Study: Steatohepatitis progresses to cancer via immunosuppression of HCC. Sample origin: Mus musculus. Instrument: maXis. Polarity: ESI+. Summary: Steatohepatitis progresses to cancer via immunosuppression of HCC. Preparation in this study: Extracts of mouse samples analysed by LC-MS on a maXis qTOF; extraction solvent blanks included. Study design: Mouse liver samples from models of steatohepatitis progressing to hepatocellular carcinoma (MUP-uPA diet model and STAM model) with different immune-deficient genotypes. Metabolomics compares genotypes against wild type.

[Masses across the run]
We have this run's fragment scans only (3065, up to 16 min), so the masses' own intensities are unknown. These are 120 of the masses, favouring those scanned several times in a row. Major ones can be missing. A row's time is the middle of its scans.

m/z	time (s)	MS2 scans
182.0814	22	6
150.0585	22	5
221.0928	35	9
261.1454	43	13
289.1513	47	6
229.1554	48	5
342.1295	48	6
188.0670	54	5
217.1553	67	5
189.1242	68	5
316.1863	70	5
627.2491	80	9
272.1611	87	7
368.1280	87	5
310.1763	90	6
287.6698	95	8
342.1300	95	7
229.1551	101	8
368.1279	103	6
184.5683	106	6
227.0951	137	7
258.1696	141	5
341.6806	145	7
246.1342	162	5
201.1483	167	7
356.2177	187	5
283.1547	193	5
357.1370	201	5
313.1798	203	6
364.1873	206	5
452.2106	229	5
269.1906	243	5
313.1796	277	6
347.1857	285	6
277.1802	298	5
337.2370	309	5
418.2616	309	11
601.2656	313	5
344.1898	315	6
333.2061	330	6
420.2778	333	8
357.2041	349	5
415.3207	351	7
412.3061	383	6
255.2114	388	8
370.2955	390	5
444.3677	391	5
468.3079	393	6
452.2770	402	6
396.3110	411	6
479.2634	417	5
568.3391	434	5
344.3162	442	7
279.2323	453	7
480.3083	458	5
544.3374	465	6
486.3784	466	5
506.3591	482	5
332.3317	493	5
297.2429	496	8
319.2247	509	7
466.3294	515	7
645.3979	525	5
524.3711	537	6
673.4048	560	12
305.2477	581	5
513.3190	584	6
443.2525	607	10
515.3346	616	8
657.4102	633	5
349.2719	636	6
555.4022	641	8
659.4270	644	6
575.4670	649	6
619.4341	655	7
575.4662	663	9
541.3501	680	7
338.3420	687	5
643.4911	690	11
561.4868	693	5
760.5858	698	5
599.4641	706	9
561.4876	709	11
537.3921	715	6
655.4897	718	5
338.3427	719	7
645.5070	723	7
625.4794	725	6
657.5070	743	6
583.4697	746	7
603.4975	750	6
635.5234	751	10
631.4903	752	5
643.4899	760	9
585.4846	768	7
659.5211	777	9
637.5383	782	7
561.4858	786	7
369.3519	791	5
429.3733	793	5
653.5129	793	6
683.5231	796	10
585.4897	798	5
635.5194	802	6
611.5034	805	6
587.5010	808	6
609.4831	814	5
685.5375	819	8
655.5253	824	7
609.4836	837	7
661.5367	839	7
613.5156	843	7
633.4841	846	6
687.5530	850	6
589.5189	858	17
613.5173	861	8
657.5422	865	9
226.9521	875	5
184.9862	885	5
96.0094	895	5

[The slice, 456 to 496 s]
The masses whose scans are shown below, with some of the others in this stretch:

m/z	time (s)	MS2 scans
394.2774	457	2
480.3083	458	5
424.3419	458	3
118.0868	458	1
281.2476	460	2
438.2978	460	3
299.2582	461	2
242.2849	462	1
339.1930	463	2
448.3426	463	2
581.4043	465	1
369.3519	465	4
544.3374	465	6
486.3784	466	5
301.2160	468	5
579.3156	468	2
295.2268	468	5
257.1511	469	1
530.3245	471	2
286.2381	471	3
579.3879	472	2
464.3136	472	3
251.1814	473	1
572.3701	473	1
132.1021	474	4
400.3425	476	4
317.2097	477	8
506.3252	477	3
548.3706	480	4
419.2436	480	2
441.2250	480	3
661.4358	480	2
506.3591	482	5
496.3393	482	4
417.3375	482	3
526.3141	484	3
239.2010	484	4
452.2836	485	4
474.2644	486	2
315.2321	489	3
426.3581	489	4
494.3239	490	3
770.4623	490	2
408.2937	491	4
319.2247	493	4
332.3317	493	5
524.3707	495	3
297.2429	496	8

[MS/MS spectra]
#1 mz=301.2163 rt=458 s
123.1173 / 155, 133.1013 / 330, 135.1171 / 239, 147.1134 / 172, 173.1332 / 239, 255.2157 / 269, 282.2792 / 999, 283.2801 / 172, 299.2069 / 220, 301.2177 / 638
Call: Best ion formula, uncertain: C20H29O2+.

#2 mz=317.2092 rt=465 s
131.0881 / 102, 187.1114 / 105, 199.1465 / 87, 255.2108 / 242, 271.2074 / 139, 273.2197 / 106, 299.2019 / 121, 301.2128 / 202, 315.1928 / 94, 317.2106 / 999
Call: Best ion formula, uncertain: C20H29O3+. A better scan would help confirm this.

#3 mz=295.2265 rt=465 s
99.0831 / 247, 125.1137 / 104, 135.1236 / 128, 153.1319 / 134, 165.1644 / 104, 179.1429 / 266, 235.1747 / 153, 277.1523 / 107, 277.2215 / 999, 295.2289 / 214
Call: Ion formula C18H31O3+; adduct and structure open. Some main peaks are unassigned, so the spectrum may be mixed.

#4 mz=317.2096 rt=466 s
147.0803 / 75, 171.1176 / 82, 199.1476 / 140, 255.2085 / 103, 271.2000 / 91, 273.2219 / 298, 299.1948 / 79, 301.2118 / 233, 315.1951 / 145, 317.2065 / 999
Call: Formula: undetermined. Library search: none.

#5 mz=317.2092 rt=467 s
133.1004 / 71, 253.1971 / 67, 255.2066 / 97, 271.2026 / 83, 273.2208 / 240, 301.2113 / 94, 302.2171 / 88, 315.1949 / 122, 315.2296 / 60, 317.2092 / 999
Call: Best ion formula, uncertain: C20H29O3+. A better scan would help confirm this.

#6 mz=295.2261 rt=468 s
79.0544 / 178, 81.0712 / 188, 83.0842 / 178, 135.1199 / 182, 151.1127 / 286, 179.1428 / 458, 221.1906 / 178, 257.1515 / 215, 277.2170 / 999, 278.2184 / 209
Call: Ion formula C18H31O3+; adduct and structure open.

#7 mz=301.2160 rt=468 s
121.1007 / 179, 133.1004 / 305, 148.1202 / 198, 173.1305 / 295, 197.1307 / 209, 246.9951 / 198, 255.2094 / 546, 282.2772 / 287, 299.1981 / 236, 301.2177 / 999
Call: Ion formula C20H29O2+; adduct and structure open.

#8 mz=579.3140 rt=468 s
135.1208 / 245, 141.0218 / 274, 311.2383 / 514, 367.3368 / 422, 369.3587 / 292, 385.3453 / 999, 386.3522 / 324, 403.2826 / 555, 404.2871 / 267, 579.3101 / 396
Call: Best ion formula, uncertain: C31H47O10+. A better scan would help confirm this. Confidence 0.80.
Annotated peaks: 311.2383 = C22H31O+; 367.3368 = C27H43+; 385.3453 = C27H45O+ (C4H2O9 lost); 403.2826 = C25H39O4+ (C6H8O6 lost); 579.3101 = C31H47O10+ precursor

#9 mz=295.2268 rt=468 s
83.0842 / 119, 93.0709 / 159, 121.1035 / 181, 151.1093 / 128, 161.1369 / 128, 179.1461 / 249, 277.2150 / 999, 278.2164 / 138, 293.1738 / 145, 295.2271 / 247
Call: Ion formula C18H31O3+; adduct and structure open. Confidence 1.00.
Annotated peaks: 93.0709 = C7H9+; 277.2150 = C18H29O2+ (H2O lost); 295.2271 = C18H31O3+ precursor

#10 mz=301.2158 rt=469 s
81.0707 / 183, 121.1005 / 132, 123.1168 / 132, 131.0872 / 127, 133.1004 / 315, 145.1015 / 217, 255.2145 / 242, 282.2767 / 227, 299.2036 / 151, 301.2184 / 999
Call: By mass alone: 145.1015 C11H13+, 133.1004 C10H13+, 123.1168 C9H15+, 121.1005 C9H13+, 81.0707 C6H9+. Formula: undetermined. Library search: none.

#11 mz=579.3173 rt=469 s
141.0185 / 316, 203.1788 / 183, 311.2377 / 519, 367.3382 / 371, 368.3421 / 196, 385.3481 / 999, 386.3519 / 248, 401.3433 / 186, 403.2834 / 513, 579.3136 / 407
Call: Best ion formula, uncertain: C31H47O10+. Confidence 0.82.
Annotated peaks: 141.0185 = C6H5O4+; 203.1788 = C15H23+; 311.2377 = C22H31O+; 367.3382 = C27H43+; 368.3421 = C27H44+•; 385.3481 = C27H45O+ (C4H2O9 lost); 401.3433 = C27H45O2+ (C4H2O8 lost); 403.2834 = C25H39O4+ (C6H8O6 lost); 579.3136 = C31H47O10+ precursor

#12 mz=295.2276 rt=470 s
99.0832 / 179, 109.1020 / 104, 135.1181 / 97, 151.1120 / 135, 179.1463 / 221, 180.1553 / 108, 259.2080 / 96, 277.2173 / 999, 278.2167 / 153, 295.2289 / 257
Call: Ion C18H31O3+, likely [M+H]+ of C18H30O3; structure open. Confidence 0.90.
Annotated peaks: 109.1020 = C8H13+ (C10H18O3 lost); 151.1120 = C10H15O+ (C8H16O2 lost); 277.2173 = C18H29O2+ (H2O lost); 295.2289 = C18H31O3+ precursor

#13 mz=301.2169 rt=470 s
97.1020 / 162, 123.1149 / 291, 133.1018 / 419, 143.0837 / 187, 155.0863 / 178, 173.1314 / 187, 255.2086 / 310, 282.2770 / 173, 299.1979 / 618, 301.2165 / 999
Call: Best ion formula, uncertain: C20H29O2+.

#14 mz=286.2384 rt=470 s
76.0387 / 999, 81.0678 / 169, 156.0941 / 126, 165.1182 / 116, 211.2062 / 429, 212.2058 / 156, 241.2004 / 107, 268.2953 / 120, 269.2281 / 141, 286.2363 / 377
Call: Tentatively Gly-C14:0, CCCCCCCCCCCCCC(=O)NCC(=O)O or a related isomer (C16H31NO3, [M+H]+). Confidence 0.57. Class: Carboxylic acids and derivatives.
Annotated peaks: 76.0387 = C2H6NO2+; 211.2062 = C14H27O+ (C2H5NO2 lost); 286.2363 = C16H32NO3+ precursor

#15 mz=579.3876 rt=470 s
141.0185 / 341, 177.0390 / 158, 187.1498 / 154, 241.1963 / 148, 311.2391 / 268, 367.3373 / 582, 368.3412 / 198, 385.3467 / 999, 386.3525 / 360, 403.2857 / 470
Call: Ion formula C33H55O8+; adduct and structure open. Confidence 0.99. Class: Steroids and steroid derivatives.
Annotated peaks: 141.0185 = C6H5O4+; 177.0390 = C6H9O6+; 241.1963 = C18H25+; 367.3373 = C27H43+; 385.3467 = C27H45O+ (C6H10O7 lost); 403.2857 = C25H39O4+ (C8H16O4 lost)

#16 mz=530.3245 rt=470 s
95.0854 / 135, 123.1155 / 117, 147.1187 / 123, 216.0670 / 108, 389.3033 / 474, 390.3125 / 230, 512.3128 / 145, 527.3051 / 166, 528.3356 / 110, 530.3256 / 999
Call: LPE 22:4, C27H48NO7P, [M+H]+; lysophosphatidylethanolamine by its class-specific fragments.
Annotated peaks: 95.0854 = C7H11+; 389.3033 = C25H41O3+ (C2H8NO4P lost); 390.3125 = C21H45NO3P+ (C6H4O4 lost); 512.3128 = C27H47NO6P+ (H2O lost); 530.3256 = C27H49NO7P+ precursor

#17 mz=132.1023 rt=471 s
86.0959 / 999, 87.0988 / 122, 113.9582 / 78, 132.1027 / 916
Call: Ion C6H14NO2+, likely [M+H]+ of C6H13NO2; structure open. Confidence 0.92. Class: Carboxylic acids and derivatives.
Annotated peaks: 86.0959 = C5H12N+ (CH2O2 lost); 132.1027 = C6H14NO2+ precursor

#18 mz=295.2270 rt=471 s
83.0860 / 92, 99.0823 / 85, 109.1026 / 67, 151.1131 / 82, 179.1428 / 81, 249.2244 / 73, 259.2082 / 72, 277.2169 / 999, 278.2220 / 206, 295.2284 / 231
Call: Ion C18H31O3+, likely [M+H]+ of C18H30O3; structure open. Confidence 0.88.
Annotated peaks: 83.0860 = C6H11+; 179.1428 = C12H19O+ (C6H12O2 lost); 277.2169 = C18H29O2+ (H2O lost); 295.2284 = C18H31O3+ precursor

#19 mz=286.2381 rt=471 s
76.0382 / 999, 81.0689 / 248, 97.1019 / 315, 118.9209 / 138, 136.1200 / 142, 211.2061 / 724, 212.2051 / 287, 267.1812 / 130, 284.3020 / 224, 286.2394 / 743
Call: Ion formula C16H32NO3+; adduct and structure open.

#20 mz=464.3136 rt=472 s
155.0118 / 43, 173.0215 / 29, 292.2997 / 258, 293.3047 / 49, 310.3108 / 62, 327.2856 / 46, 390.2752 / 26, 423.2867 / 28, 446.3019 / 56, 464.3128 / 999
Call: Ion C23H47NO6P+, likely [M+H]+ of C23H46NO6P; structure open. Confidence 0.93. Class: Glycerophospholipids.
Annotated peaks: 173.0215 = C3H10O6P+; 292.2997 = C20H38N+ (C3H9O6P lost); 310.3108 = C20H40NO+ (C3H7O5P lost); 390.2752 = C20H41NO4P+ (C3H6O2 lost); 423.2867 = C21H44O6P+ (C2H3N lost); 446.3019 = C23H45NO5P+ (H2O lost); 464.3128 = C23H47NO6P+ precursor
Ranked candidates for C23H46NO6P [M+H]+: CCCCCC=CCC=CCCCCCCCCNCCOP(=O)(O)OCC(O)CO (in silico): 0.14; other: 0.86

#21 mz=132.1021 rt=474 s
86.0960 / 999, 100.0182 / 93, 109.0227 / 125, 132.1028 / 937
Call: Ion C6H14NO2+, likely [M+H]+ of C6H13NO2; structure open. Confidence 0.98. Class: Carboxylic acids and derivatives.
Annotated peaks: 86.0960 = C5H12N+ (CH2O2 lost); 132.1028 = C6H14NO2+ precursor

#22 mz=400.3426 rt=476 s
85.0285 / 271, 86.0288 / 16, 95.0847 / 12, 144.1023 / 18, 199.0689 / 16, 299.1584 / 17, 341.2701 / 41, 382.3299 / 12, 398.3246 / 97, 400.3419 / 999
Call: Lipid: CAR 16:0 (C23H45NO4, [M+H]+).
Annotated peaks: 85.0285 = C4H5O2+; 95.0847 = C7H11+; 144.1023 = C7H14NO2+; 341.2701 = C20H37O4+ (C3H9N lost); 382.3299 = C23H44NO3+ (H2O lost); 400.3419 = C23H46NO4+ precursor

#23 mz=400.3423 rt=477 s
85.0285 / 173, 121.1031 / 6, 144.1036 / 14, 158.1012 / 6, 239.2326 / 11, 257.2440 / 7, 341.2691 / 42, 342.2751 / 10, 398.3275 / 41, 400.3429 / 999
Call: Ion formula C23H46NO4+; adduct and structure open. Confidence 1.00. Class: Fatty Acyls.
Annotated peaks: 85.0285 = C4H5O2+; 341.2691 = C20H37O4+ (C3H9N lost); 400.3429 = C23H46NO4+ precursor

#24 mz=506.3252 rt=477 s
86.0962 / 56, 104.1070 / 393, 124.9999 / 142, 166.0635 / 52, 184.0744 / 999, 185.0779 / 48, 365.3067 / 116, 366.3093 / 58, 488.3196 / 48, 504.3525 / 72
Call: Ion formula C25H49NO7P+; adduct and structure open. Confidence 0.99. Class: Glycerophospholipids.
Annotated peaks: 86.0962 = C5H12N+; 104.1070 = C5H14NO+; 124.9999 = C2H6O4P+; 166.0635 = C5H13NO3P+; 184.0744 = C5H15NO4P+; 365.3067 = C23H41O3+ (C2H8NO4P lost)

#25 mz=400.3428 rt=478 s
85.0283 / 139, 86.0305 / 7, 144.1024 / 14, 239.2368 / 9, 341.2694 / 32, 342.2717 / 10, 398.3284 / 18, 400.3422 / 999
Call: [M+H]+ of CAR 16:0, C23H45NO4 (rule-based lipid annotation). Branching and the place of the chain on the backbone are not determined.
Annotated peaks: 85.0283 = C4H5O2+; 144.1024 = C7H14NO2+; 239.2368 = C16H31O+ (C7H15NO3 lost); 341.2694 = C20H37O4+ (C3H9N lost); 400.3422 = C23H46NO4+ precursor

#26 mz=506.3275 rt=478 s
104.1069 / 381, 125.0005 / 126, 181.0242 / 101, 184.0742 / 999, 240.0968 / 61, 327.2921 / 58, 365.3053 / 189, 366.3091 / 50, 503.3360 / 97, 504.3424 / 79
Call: Ion formula C25H49NO7P+; adduct and structure open. Confidence 0.99. Class: Glycerophospholipids.
Annotated peaks: 104.1069 = C5H14NO+; 125.0005 = C2H6O4P+; 184.0742 = C5H15NO4P+; 365.3053 = C23H41O3+ (C2H8NO4P lost)

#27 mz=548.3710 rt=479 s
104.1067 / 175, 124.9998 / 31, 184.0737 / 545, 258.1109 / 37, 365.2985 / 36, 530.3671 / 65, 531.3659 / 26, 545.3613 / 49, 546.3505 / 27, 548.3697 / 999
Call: Level 3: LPC 20:2 | C28H54NO7P | [M+H]+.
Annotated peaks: 104.1067 = C5H14NO+; 124.9998 = C2H6O4P+; 184.0737 = C5H15NO4P+; 258.1109 = C8H21NO6P+; 548.3697 = C28H55NO7P+ precursor

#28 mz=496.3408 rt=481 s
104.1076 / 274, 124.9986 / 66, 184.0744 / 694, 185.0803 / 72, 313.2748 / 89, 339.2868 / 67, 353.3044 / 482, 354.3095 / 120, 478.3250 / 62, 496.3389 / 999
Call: lysophosphatidylcholine; LPC 16:0; C24H50NO7P; [M+H]+.
Annotated peaks: 104.1076 = C5H14NO+; 184.0744 = C5H15NO4P+; 313.2748 = C19H37O3+ (C5H14NO4P lost); 353.3044 = C22H41O3+; 496.3389 = C24H51NO7P+ precursor

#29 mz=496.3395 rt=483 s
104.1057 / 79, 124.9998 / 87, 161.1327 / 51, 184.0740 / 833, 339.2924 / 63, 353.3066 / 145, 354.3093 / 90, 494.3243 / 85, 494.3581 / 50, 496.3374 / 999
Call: LPC 16:0, C24H50NO7P, [M+H]+; lysophosphatidylcholine by its class-specific fragments.
Annotated peaks: 124.9998 = C2H6O4P+; 161.1327 = C12H17+; 184.0740 = C5H15NO4P+; 353.3066 = C22H41O3+; 496.3374 = C24H51NO7P+ precursor

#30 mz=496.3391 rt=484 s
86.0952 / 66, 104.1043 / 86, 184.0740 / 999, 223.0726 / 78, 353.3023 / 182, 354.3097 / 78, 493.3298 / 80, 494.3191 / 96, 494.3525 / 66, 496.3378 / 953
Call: Ion formula C24H51NO7P+; adduct and structure open. Confidence 0.99. Class: Glycerophospholipids.
Annotated peaks: 184.0740 = C5H15NO4P+; 223.0726 = C8H16O5P+; 496.3378 = C24H51NO7P+ precursor

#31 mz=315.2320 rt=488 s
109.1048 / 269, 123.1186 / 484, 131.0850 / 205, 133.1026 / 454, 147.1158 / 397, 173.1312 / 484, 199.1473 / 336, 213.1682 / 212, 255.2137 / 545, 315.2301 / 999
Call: Ion formula C21H31O2+; adduct and structure open.

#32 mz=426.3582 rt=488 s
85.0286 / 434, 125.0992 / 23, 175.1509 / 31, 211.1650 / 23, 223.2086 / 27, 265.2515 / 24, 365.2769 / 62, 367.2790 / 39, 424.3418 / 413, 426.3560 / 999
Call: Ion formula C25H48NO4+; adduct and structure open.

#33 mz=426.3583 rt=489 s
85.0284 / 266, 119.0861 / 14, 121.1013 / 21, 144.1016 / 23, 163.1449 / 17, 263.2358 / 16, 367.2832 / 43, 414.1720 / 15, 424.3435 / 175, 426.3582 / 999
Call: Level 3: CAR 18:1 | C25H47NO4 | [M+H]+.
Annotated peaks: 85.0284 = C4H5O2+; 119.0861 = C9H11+; 121.1013 = C9H13+; 144.1016 = C7H14NO2+; 263.2358 = C18H31O+ (C7H17NO3 lost); 367.2832 = C22H39O4+ (C3H9N lost); 426.3582 = C25H48NO4+ precursor

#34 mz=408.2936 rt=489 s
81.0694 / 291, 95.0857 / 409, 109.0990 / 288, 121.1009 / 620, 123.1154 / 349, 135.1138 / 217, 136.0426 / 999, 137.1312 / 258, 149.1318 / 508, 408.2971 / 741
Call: By mass alone: 149.1318 C11H17+, 121.1009 C9H13+, 95.0857 C7H11+, 81.0694 C6H9+. Formula: undetermined. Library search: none.

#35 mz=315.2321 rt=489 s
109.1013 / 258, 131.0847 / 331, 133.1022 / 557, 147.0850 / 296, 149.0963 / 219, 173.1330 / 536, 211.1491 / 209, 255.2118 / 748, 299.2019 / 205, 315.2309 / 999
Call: Ion formula C21H31O2+; adduct and structure open. Confidence 0.94.
Annotated peaks: 109.1013 = C8H13+; 131.0847 = C10H11+ (C11H20O2 lost); 133.1022 = C10H13+ (C11H18O2 lost); 149.0963 = C10H13O+ (C11H18O lost); 173.1330 = C13H17+ (C8H14O2 lost); 211.1491 = C16H19+ (C5H12O2 lost); 255.2118 = C19H27+ (C2H4O2 lost); 299.2019 = C20H27O2+ (CH4 lost); 315.2309 = C21H31O2+ precursor
Ranked candidates for C21H30O2 [M+H]+: C=CC1(C)C=C2CCC3=C(CCCC3(C)C(=O)OC)C2(C)CC1: 0.10; C=CC1(C)CCC2(C)C(=CCC3=C2CCCC3(C)C(=O)OC)C1: 0.05; C=CC1C(C)=CCC2(C)C3=C(CCC12)C(C)(C(=O)OC)CCC3: 0.04; COC(=O)C1(C)CCCC2(C)C3CCC4C(C)=CC(=CCC12)C43: 0.04; other: 0.77

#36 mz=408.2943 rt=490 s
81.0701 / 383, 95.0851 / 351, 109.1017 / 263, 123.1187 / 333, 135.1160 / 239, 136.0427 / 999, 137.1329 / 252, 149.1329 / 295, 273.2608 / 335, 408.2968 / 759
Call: By mass alone: 149.1329 C11H17+, 137.1329 C10H17+, 135.1160 C10H15+, 109.1017 C8H13+, 95.0851 C7H11+, 81.0701 C6H9+. Formula: undetermined. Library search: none. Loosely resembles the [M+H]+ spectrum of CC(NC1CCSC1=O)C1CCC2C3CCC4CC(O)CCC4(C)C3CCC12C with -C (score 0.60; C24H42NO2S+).

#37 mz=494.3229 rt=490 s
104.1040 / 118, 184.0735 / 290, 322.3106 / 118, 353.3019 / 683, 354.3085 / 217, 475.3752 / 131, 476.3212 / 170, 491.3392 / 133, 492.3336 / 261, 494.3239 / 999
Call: Ion formula C24H49NO7P+; adduct and structure open.

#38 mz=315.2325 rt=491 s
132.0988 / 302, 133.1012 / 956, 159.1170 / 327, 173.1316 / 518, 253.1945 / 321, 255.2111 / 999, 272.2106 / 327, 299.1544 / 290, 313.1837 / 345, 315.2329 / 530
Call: Best ion formula, uncertain: C21H31O2+. Some main peaks are unassigned, so the spectrum may be mixed.

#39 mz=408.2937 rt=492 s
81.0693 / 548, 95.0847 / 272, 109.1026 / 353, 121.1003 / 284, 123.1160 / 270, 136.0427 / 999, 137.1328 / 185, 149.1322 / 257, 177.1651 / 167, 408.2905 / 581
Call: Ion C24H42NO2S+, likely [M+H]+ of C24H41NO2S; structure open. Confidence 0.94. Class: Prenol lipids.
Annotated peaks: 81.0693 = C6H9+; 95.0847 = C7H11+; 121.1003 = C9H13+; 123.1160 = C9H15+; 136.0427 = C4H10NO2S+; 137.1328 = C10H17+; 149.1322 = C11H17+; 408.2905 = C24H42NO2S+ precursor
Ranked candidates for C24H41NO2S [M+H]+: COC(=O)C(N)CSCC=C(C)CCC=C(C)CCC=C(C)CCC=C(C)C: 0.33; COC(=O)C(CS)NCC=C(C)CCC=C(C)CCC=C(C)CCC=C(C)C: 0.05; COC(=O)C(N)CSC(C=C(C)CCC=C(C)C)CC=C(C)CCC=C(C)C: 0.03; other: 0.59

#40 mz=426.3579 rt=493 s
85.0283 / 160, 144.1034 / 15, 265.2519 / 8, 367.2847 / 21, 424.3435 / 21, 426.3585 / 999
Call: Fragments are those of a acylcarnitine. Mass fits CAR 18:1, C25H47NO4, as [M+H]+. The chain is known only by its carbons and double bonds.
Annotated peaks: 85.0283 = C4H5O2+; 265.2519 = C18H33O+ (C7H15NO3 lost); 367.2847 = C22H39O4+ (C3H9N lost); 426.3585 = C25H48NO4+ precursor

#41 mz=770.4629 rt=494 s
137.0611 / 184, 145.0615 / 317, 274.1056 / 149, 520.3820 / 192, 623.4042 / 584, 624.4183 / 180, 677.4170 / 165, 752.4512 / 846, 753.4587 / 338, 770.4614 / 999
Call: Mass differences fit H2O to 752.4512. Formula: undetermined. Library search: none.

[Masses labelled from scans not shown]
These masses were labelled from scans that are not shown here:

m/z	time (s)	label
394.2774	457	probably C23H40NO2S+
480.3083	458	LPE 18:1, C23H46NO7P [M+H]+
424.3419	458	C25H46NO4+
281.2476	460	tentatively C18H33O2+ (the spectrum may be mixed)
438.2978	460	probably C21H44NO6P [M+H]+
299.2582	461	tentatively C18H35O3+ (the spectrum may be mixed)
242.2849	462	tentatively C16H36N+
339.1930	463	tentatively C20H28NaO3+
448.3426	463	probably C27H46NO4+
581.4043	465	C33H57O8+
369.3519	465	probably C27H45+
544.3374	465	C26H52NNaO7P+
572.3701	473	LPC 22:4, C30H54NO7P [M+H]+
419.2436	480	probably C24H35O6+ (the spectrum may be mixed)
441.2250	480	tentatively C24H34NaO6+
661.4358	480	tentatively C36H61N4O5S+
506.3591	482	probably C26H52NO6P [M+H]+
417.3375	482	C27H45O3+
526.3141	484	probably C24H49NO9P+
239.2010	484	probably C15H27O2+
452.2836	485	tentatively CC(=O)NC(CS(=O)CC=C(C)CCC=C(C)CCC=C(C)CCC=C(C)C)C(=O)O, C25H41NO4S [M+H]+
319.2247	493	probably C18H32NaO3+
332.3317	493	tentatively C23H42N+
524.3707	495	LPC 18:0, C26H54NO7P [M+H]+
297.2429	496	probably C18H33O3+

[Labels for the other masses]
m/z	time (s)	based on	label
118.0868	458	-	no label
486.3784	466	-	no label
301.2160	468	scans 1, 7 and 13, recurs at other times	tentatively C20H29O2+ (perhaps background, or a peak's tail)
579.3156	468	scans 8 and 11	tentatively C31H47O10+
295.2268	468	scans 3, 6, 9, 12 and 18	probably C18H30O3 [M+H]+
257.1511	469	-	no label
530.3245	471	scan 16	LPE 22:4, C27H48NO7P [M+H]+
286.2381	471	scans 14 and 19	tentatively Gly-C14:0 or an isomer, C16H31NO3 [M+H]+
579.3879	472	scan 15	C33H55O8+
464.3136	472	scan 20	probably C23H46NO6P [M+H]+
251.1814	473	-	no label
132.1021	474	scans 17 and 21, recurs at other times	probably C6H13NO2 [M+H]+ (perhaps background, or a peak's tail)
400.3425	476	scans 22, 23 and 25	CAR 16:0, C23H45NO4 [M+H]+
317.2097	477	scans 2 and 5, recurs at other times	tentatively C20H29O3+ (perhaps background, or a peak's tail)
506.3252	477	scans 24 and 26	C25H49NO7P+
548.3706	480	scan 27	LPC 20:2, C28H54NO7P [M+H]+
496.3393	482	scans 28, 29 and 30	LPC 16:0, C24H50NO7P [M+H]+
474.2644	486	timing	probably [M+Na]+ of the molecule that gives 452.2836 (C25H41NO4S)
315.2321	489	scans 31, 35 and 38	probably C21H31O2+
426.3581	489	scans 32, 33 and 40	CAR 18:1, C25H47NO4 [M+H]+
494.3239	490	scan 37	probably C24H49NO7P+
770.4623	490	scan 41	no label
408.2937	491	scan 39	probably C24H41NO2S [M+H]+

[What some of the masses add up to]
- At 485 s, 2 masses probably come from one molecule, tentatively CC(=O)NC(CS(=O)CC=C(C)CCC=C(C)CCC=C(C)CCC=C(C)C)C(=O)O (C25H41NO4S): 452.2836 [M+H]+ and 474.2644 [M+Na]+.